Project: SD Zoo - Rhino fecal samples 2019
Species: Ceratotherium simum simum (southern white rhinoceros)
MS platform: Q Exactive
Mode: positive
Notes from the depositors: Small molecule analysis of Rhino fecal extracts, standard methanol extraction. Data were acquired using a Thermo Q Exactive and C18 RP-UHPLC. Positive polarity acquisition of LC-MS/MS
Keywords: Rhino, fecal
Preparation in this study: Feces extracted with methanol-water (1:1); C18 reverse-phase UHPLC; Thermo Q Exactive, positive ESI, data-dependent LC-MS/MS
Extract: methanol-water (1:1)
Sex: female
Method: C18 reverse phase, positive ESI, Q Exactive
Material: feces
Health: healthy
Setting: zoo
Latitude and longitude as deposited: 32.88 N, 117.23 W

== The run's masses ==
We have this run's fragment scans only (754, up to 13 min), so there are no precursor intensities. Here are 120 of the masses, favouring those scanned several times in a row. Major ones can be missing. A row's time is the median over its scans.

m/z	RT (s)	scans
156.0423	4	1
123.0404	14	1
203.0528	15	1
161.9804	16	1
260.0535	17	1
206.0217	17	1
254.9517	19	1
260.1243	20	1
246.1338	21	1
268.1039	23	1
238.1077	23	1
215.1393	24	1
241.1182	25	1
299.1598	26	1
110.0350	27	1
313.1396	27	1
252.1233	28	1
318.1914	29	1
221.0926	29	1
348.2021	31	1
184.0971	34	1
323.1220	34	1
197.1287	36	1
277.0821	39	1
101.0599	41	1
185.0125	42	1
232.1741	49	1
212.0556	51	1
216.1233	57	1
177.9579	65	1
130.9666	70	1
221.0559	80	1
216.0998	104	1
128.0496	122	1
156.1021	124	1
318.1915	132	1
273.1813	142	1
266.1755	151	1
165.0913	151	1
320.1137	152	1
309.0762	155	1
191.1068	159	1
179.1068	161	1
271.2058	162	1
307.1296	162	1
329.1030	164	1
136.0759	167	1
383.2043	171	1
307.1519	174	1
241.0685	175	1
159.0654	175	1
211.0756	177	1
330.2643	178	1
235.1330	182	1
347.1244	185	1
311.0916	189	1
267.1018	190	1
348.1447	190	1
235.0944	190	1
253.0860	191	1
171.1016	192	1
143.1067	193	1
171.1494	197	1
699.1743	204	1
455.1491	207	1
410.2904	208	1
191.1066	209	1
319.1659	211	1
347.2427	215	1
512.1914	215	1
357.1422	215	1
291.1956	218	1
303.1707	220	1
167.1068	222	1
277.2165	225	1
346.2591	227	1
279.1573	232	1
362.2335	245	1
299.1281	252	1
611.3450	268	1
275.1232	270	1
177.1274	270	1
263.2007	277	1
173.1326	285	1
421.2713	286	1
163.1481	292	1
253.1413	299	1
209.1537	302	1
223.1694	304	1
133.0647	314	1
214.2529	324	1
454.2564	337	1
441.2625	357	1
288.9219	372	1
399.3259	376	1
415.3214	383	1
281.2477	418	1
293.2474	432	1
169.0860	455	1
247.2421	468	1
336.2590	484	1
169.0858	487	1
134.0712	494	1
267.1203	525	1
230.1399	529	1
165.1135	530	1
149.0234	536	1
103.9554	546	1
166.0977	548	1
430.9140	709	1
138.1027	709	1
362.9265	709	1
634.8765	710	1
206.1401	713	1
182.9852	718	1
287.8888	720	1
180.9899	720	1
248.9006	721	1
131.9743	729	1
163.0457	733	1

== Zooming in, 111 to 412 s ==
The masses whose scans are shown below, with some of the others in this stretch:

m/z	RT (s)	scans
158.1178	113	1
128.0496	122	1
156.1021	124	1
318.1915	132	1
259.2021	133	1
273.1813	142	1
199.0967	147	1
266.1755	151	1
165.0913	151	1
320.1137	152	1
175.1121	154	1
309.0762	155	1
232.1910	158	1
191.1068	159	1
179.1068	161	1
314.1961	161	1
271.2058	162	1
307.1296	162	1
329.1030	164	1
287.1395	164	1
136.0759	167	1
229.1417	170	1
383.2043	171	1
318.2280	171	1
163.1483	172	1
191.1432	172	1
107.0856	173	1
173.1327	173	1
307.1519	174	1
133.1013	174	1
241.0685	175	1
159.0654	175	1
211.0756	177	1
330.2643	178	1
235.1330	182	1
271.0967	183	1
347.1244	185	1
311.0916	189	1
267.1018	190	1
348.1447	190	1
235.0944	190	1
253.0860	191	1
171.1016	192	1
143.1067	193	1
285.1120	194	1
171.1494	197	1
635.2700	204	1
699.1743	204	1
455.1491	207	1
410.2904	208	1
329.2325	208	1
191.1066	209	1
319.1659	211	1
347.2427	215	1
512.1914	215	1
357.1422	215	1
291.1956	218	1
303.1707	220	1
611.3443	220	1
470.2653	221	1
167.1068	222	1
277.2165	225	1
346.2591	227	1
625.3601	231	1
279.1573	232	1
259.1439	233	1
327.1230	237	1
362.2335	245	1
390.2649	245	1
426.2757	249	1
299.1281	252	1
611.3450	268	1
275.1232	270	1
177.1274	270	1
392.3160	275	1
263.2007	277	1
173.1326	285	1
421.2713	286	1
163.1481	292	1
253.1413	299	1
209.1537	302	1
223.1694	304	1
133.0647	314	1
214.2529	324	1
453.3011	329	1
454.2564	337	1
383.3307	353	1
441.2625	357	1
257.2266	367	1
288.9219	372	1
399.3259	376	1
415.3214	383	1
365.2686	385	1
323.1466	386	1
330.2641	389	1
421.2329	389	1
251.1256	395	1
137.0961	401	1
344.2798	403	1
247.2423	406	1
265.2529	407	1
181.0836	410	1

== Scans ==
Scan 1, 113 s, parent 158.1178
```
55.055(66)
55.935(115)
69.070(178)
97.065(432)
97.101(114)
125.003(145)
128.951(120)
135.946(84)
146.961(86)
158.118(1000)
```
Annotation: Assigned ions: 97.101 C7H13+, 97.065 C6H9O+, 69.070 C5H9+. Ion formula C8H16NO2+; adduct and structure open. Estimated probability 0.96.

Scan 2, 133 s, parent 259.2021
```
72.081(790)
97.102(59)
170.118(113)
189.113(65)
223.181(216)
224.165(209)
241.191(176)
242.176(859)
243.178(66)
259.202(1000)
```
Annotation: Assigned ions: 242.176 C13H24NO3+, 224.165 C13H22NO2+, 223.181 C13H23N2O+, 72.081 C4H10N+. C13H27N2O3+; most likely C13H26N2O3 as [M+H]+. No structure assigned. Estimated probability 0.99. Class: Fatty Acyls.
Chance of each structure for C13H26N2O3 [M+H]+:
- NCCCCNC(=O)CCCCCCCC(=O)O (in silico) 19%
- not listed 81%

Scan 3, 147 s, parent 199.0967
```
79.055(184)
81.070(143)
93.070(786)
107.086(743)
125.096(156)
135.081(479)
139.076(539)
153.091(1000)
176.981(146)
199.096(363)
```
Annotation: Fragment formulas: 153.091 C9H13O2+, 93.070 C7H9+. C10H15O4+; most likely C10H14O4 as [M+H]+. No structure assigned. Estimated probability 0.80.

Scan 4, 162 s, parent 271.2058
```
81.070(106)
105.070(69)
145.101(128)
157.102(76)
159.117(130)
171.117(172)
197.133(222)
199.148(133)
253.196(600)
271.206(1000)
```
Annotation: Assigned product ions: 253.196 C19H25+, 199.148 C15H19+, 197.133 C15H17+, 171.117 C13H15+. Ion formula C19H27O+; adduct and structure open. Estimated probability 1.00. Class: Steroids and steroid derivatives.

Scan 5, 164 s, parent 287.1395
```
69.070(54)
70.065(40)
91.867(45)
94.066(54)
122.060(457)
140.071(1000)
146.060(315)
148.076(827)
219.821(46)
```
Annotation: Peaks explained: 148.076 C9H10NO+, 140.071 C7H10NO2+. C16H19N2O3+; most likely C16H18N2O3 as [M+H]+. No structure assigned. Estimated probability 0.75.

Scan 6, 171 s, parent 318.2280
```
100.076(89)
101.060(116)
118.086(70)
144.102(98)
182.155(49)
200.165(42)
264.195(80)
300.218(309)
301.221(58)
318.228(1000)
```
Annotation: Assigned ions: 300.218 C16H30NO4+, 144.102 C7H14NO2+, 101.060 C5H9O2+. C16H32NO5+; most likely C16H31NO5 as [M+H]+. No structure assigned. Estimated probability 0.94.

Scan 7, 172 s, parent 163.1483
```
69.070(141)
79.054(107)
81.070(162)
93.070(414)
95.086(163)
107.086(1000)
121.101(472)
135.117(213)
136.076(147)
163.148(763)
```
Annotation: Fragment formulas: 135.117 C10H15+, 121.101 C9H13+, 107.086 C8H11+, 93.070 C7H9+. Ion formula C12H19+; adduct and structure open. Estimated probability 1.00.

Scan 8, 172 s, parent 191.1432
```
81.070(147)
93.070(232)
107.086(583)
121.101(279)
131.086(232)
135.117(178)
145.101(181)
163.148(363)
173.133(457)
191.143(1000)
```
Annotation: Ion formula C13H19O+; adduct and structure open. Estimated probability 1.00.

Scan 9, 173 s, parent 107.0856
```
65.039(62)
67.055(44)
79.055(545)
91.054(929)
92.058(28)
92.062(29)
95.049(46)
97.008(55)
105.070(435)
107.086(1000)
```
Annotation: Fragment formulas: 91.054 C7H7+, 79.055 C6H7+, 67.055 C5H7+, 65.039 C5H5+. Ion formula C8H11+; adduct and structure open. Estimated probability 1.00.

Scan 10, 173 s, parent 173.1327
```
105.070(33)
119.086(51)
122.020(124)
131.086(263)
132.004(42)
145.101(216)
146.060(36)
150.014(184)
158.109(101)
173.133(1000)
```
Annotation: Fragment formulas: 145.101 C11H13+, 131.086 C10H11+, 119.086 C9H11+, 105.070 C8H9+. Ion formula C13H17+; adduct and structure open. Estimated probability 1.00.
Chance of each structure:
- 4,6,7-trimethyl-1,2,3,4-tetrahydronaphthalen-1-ol, Cc1cc2c(cc1C)C(O)CCC2C as [M+H-H2O]+ 10%
- 2,2,4,7-tetramethyl-1,3-dihydroinden-1-ol, Cc1ccc(C)c2c1CC(C)(C)C2O as [M+H-H2O]+ 4%
- 1,1,6-Trimethyl-1,2-dihydronaphthalene, Cc1ccc2c(c1)C=CCC2(C)C as [M+H]+ 3%
- not listed 83%

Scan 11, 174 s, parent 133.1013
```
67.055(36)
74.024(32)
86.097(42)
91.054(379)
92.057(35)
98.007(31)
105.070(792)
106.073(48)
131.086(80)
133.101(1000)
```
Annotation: Assigned ions: 105.070 C8H9+, 91.054 C7H7+, 67.055 C5H7+. Ion formula C10H13+; adduct and structure open. Estimated probability 1.00.

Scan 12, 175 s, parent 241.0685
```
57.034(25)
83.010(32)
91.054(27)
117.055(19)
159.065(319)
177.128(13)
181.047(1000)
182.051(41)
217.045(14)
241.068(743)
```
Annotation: Assigned product ions: 181.047 C7H10NaO4+, 159.065 C7H11O4+. C9H14O6, seen as [M+Na]+; assigned to triacetin, CC(=O)OCC(COC(C)=O)OC(C)=O. Estimated probability 0.90. Class: Glycerolipids.
Chance of each structure for C9H14O6 [M+Na]+:
- triacetin, CC(=O)OCC(COC(C)=O)OC(C)=O 90%
- not listed 10%

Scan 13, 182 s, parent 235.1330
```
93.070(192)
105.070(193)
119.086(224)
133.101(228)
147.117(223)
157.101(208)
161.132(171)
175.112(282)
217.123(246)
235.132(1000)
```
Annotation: Peaks explained: 217.123 C14H17O2+, 175.112 C12H15O+, 157.101 C12H13+, 147.117 C11H15+, 133.101 C10H13+, 119.086 C9H11+. Ion formula C14H19O3+; adduct and structure open. Estimated probability 1.00.

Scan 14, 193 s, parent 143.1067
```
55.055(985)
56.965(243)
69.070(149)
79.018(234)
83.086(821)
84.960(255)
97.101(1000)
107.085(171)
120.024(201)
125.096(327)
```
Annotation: Peaks explained: 97.101 C7H13+, 83.086 C6H11+, 55.055 C4H7+. C8H15O2+; most likely C8H14O2 as [M+H]+. No structure assigned. Estimated probability 0.87.
Chance of each structure for C8H14O2 [M+H]+:
- CCCC1CCCC(=O)O1 11%
- not listed 89%

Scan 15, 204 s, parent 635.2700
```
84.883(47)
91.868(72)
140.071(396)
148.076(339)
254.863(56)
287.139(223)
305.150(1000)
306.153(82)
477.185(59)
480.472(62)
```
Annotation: Tentative composition C33H39N4O9+. A better scan would help confirm this. Estimated probability 0.62.

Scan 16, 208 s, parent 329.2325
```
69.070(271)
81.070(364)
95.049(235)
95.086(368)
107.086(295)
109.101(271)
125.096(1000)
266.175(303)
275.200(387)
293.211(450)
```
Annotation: Fragments: 293.211 C18H29O3+, 125.096 C8H13O+. Ion formula C18H33O5+; adduct and structure open. Estimated probability 1.00.

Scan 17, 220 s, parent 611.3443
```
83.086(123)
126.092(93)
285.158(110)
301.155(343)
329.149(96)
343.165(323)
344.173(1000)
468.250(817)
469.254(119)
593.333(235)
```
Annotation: Assigned product ions: 468.250 C26H34N3O5+, 343.165 C19H23N2O4+, 301.155 C17H21N2O3+. C33H47N4O7+; most likely C33H46N4O7 as [M+H]+. No structure assigned. Estimated probability 0.97. Class: Tetrapyrroles and derivatives.

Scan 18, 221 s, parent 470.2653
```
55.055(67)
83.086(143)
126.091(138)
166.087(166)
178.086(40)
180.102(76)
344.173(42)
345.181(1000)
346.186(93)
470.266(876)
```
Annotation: Ion formula C26H36N3O5+; adduct and structure open. Possibly formed in the source. Estimated probability 0.91.

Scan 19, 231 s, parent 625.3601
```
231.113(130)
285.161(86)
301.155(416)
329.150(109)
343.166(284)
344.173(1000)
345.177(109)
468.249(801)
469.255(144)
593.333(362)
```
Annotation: Fragments: 593.333 C33H45N4O6+, 468.249 C26H34N3O5+, 301.155 C17H21N2O3+. C34H49N4O7+; most likely C34H48N4O7 as [M+H]+. No structure assigned. Estimated probability 0.98. Class: Tetrapyrroles and derivatives.

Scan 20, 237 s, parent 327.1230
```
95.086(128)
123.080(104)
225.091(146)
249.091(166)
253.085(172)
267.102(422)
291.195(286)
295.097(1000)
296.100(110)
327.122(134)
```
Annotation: Assigned product ions: 295.097 C18H15O4+, 267.102 C17H15O3+. Ion formula C19H19O5+; adduct and structure open. Estimated probability 1.00.

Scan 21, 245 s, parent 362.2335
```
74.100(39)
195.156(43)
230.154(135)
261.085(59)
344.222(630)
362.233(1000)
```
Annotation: Assigned ions: 344.222 C21H30NO3+, 230.154 C15H20NO+. Tentative composition C21H32NO4+. Estimated probability 0.59.

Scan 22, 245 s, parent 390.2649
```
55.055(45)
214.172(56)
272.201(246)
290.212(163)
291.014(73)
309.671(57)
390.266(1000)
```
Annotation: Peaks explained: 290.212 C18H28NO2+, 272.201 C18H26NO+, 55.055 C4H7+. Ion formula C23H36NO4+; adduct and structure open. Estimated probability 0.97.

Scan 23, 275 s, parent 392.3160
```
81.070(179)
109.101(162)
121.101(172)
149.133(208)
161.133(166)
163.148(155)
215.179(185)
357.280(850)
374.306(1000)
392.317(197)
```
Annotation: Mass differences fit H2O to 374.306, H2O + NH3 to 357.280. Fragment formulas: 374.306 C24H40NO2+, 357.280 C24H37O2+, 215.179 C16H23+, 149.133 C11H17+. Tentatively CC(CCC(=O)O)C1CCC2C3C(O)CC4CC(N)CCC4(C)C3CCC12C or a related isomer (C24H41NO3, [M+H]+). Estimated probability 0.51. Class: Steroids and steroid derivatives.
Chance of each structure for C24H41NO3 [M+H]+:
- CC(CCC(=O)O)C1CCC2C3C(O)CC4CC(N)CCC4(C)C3CCC12C 12%
- CC(CCC(=O)O)C1CCC2C3CCC4CC(N)CCC4(C)C3CC(O)C12C 8%
- not listed 80%

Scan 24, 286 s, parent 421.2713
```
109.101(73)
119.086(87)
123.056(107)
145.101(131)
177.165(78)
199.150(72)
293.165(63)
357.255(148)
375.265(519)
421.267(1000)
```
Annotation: Mass differences fit CH2O2 + H2O to 357.255. Low-mass fragments fit 145.101 C11H13+, 123.056 C6H7N2O+, 119.086 C9H11+. Ranked ion formulas (unconfirmed): C23H37N2O5+, score 0.39. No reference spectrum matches.

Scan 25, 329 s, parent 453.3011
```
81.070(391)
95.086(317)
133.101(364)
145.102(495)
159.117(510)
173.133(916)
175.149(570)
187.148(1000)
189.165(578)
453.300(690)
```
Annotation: Assigned product ions: 189.165 C14H21+, 187.148 C14H19+, 175.149 C13H19+, 173.133 C13H17+. Ion formula C29H41O4+; adduct and structure open. Estimated probability 1.00.

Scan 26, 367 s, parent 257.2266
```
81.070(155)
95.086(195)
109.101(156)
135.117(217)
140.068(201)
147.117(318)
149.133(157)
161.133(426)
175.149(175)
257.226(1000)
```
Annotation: Peaks explained: 161.133 C12H17+, 147.117 C11H15+, 135.117 C10H15+, 95.086 C7H11+. Ion formula C19H29+; adduct and structure open. Estimated probability 1.00. Class: Steroids and steroid derivatives.
Chance of each structure:
- Androstane-3,17-diol, CC12CCC3C(CCC4CC(O)CCC43C)C1CCC2O as [M+H-2H2O]+ 17%
- CC12CCCC1C1CC=C3CC(O)CCC3(C)C1CC2 as [M+H-H2O]+ 9%
- CC12CCCC=C1CCC1C2CCC2(C)C(O)CCC12 as [M+H-H2O]+ 9%
- not listed 65%

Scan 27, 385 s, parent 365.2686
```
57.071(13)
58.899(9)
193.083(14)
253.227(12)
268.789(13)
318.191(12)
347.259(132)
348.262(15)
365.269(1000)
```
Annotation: Peaks explained: 347.259 C22H35O3+, 57.071 C4H9+. Ion formula C22H37O4+; adduct and structure open. Estimated probability 0.92.
Chance of each structure for C22H36O4 [M+H]+:
- 2,4-dihydroxy-6-pentadecylbenzoic acid, CCCCCCCCCCCCCCCc1cc(O)cc(O)c1C(=O)O 17%
- not listed 83%

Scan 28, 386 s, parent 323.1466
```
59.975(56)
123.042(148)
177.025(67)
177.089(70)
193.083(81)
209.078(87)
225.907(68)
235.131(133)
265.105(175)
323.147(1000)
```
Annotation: Assigned product ions: 265.105 C12H18NaO5+, 123.042 C5H8NaO2+. C15H24NaO6+; most likely C15H24O6 as [M+Na]+. No structure assigned. Estimated probability 0.94.
Chance of each structure for C15H24O6 [M+Na]+:
- C=CCOC1C(C2COC(C)(C)O2)OC2OC(C)(C)OC21 6%
- C=CCC1(O)C(C2COC(C)(C)O2)OC2OC(C)(C)OC21 6%
- C=CC1(O)C2OC(C)(C)OC2OC1(C)C1COC(C)(C)O1 3%
- not listed 85%

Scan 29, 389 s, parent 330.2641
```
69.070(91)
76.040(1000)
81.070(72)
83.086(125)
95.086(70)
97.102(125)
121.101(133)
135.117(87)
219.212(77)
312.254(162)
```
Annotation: Assigned ions: 312.254 C18H34NO3+, 121.101 C9H13+, 76.040 C2H6NO2+. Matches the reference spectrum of 3-hydroxyhexadecanoyl glycine. Formula C18H35NO4, ion [M+H]+, structure CCCCCCCCCCCCCC(O)CC(=O)NCC(=O)O. Chain, branch and double-bond positions are not determined. Compound class: Organic acids and derivatives > Carboxylic acids and derivatives.

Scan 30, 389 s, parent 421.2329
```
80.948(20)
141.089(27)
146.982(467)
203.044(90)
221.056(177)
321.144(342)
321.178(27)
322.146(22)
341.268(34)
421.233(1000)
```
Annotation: Fragments: 321.144 C12H27NaO6P+, 221.056 C6H15NaO5P+, 203.044 C6H13NaO4P+, 146.982 C2H5NaO4P+, 141.089 C6H14NaO2+. C18H39NaO7P+; most likely C18H39O7P as [M+Na]+. No structure assigned. Estimated probability 1.00. Class: Organic phosphoric acids and derivatives.
Chance of each structure for C18H39O7P [M+Na]+:
- Tri(butoxyethyl)phosphate, CCCCOCCOP(=O)(OCCOCCCC)OCCOCCCC 17%
- not listed 83%

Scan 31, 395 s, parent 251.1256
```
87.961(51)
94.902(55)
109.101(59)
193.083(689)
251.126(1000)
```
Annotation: Assigned ions: 193.083 C9H14NaO3+, 109.101 C8H13+. Ion formula C12H20NaO4+; adduct and structure open. Estimated probability 0.95.

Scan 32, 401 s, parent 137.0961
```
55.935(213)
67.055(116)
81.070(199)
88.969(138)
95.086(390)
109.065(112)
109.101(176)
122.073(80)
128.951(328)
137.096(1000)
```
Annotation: Fragments: 109.101 C8H13+, 95.086 C7H11+, 81.070 C6H9+. Ion formula C9H13O+; adduct and structure open. Estimated probability 1.00.

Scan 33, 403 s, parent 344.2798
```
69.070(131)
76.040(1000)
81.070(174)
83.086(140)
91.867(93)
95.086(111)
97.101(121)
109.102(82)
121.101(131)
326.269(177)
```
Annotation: Peaks explained: 326.269 C19H36NO3+, 83.086 C6H11+, 81.070 C6H9+, 76.040 C2H6NO2+. Ion formula C19H38NO4+; adduct and structure open. Estimated probability 1.00. Class: Carboxylic acids and derivatives.

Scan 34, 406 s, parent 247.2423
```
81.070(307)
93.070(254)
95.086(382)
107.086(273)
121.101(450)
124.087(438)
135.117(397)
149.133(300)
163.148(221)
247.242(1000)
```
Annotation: Ion formula C18H31+; adduct and structure open. Estimated probability 1.00.

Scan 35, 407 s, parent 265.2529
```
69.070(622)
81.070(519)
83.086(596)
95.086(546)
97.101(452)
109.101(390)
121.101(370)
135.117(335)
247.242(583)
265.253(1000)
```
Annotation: The precursor loses H2O (water) to 247.242. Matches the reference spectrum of FA 18:1: C18H34O2, ion [M+H-H2O]+. The chain is known only by its carbons and double bonds. Compound class: fatty acid.

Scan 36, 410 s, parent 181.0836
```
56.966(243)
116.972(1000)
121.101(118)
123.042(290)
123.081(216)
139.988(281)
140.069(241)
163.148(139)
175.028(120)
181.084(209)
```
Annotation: Tentative composition C8H14NaO3+. Possibly formed in the source. Much of the strong signal is not assigned to this ion.

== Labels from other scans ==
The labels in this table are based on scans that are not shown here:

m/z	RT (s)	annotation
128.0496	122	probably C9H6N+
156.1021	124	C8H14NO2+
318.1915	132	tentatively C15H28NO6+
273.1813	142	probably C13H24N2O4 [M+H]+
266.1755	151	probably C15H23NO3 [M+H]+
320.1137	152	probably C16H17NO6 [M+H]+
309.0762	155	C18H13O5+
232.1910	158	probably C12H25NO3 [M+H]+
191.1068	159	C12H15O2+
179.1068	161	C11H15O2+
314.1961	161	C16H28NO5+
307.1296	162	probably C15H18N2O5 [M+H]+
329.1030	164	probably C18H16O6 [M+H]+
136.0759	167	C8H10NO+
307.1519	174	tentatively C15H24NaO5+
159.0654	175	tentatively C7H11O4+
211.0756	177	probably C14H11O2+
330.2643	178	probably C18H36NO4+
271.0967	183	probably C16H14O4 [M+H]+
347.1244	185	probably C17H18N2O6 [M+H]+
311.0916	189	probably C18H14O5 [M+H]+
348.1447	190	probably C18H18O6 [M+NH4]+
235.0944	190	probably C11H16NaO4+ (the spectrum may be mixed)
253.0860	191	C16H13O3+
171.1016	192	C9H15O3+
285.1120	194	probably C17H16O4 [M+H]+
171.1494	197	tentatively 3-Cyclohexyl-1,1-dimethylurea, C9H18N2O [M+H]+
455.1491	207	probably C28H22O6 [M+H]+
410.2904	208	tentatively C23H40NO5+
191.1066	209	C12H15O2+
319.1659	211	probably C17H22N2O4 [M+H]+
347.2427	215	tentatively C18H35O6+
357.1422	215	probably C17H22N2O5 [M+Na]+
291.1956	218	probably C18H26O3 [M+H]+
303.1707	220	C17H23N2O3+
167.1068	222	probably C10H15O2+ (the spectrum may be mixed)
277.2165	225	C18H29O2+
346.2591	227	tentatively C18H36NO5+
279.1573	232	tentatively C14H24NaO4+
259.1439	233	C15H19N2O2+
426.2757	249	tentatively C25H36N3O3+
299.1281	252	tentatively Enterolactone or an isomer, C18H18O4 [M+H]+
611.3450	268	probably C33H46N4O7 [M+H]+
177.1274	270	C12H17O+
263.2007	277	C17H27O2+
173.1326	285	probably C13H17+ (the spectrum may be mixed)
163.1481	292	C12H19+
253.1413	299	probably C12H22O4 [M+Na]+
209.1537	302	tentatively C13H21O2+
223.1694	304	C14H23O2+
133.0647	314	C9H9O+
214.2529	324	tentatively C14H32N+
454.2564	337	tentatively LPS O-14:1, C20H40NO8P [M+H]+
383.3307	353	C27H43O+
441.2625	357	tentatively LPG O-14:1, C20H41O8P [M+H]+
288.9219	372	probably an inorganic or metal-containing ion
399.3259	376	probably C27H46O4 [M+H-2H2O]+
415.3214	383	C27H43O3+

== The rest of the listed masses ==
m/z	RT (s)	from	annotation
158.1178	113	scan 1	C8H16NO2+
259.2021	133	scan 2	probably C13H26N2O3 [M+H]+
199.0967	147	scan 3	probably C10H14O4 [M+H]+
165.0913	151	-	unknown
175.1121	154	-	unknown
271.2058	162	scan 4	C19H27O+
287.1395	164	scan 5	probably C16H18N2O3 [M+H]+
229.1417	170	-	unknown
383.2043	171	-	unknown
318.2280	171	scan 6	probably C16H31NO5 [M+H]+
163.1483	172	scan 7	C12H19+
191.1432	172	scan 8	C13H19O+
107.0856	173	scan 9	C8H11+
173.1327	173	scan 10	C13H17+
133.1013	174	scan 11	C10H13+
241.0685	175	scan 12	triacetin, C9H14O6 [M+Na]+
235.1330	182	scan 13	C14H19O3+
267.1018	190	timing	probably [M+H-H2O]+ of the molecule that gives 285.1120 (C17H16O4)
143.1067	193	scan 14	probably C8H14O2 [M+H]+
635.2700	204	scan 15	tentatively C33H39N4O9+
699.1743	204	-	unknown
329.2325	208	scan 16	C18H33O5+
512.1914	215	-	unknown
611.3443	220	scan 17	probably C33H46N4O7 [M+H]+
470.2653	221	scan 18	probably C26H36N3O5+
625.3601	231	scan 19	probably C34H48N4O7 [M+H]+
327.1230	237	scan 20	C19H19O5+
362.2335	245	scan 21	tentatively C21H32NO4+
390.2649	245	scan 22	C23H36NO4+
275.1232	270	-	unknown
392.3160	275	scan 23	tentatively CC(CCC(=O)O)C1CCC2C3C(O)CC4CC(N)CCC4(C)C3CCC12C or an isomer, C24H41NO3 [M+H]+
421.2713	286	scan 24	unknown
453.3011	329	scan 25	C29H41O4+
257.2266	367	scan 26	C19H29+
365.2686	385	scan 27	C22H37O4+
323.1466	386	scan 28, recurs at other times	probably C15H24O6 [M+Na]+ (perhaps background, or a peak's tail)
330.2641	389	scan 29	putatively 3-hydroxyhexadecanoyl glycine or an isomer, C18H35NO4 [M+H]+
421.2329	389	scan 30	probably C18H39O7P [M+Na]+
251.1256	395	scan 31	C12H20NaO4+
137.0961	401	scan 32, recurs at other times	C9H13O+ (perhaps background, or a peak's tail)
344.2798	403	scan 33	C19H38NO4+
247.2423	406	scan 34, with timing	probably [M+H-2H2O]+ of the molecule that gives 265.2529 (putatively FA 18:1)
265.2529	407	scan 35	putatively FA 18:1, C18H34O2 [M+H-H2O]+
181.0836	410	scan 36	tentatively C8H14NaO3+ (the spectrum may be mixed)

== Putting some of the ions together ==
- At 194 s, 2 masses probably come from one molecule, C17H16O4: 285.1120 [M+H]+ and 267.1018 [M+H-H2O]+.
- At 407 s, 2 masses probably come from one molecule, putatively FA 18:1 (C18H34O2): 265.2529 [M+H-H2O]+ and 247.2423 [M+H-2H2O]+.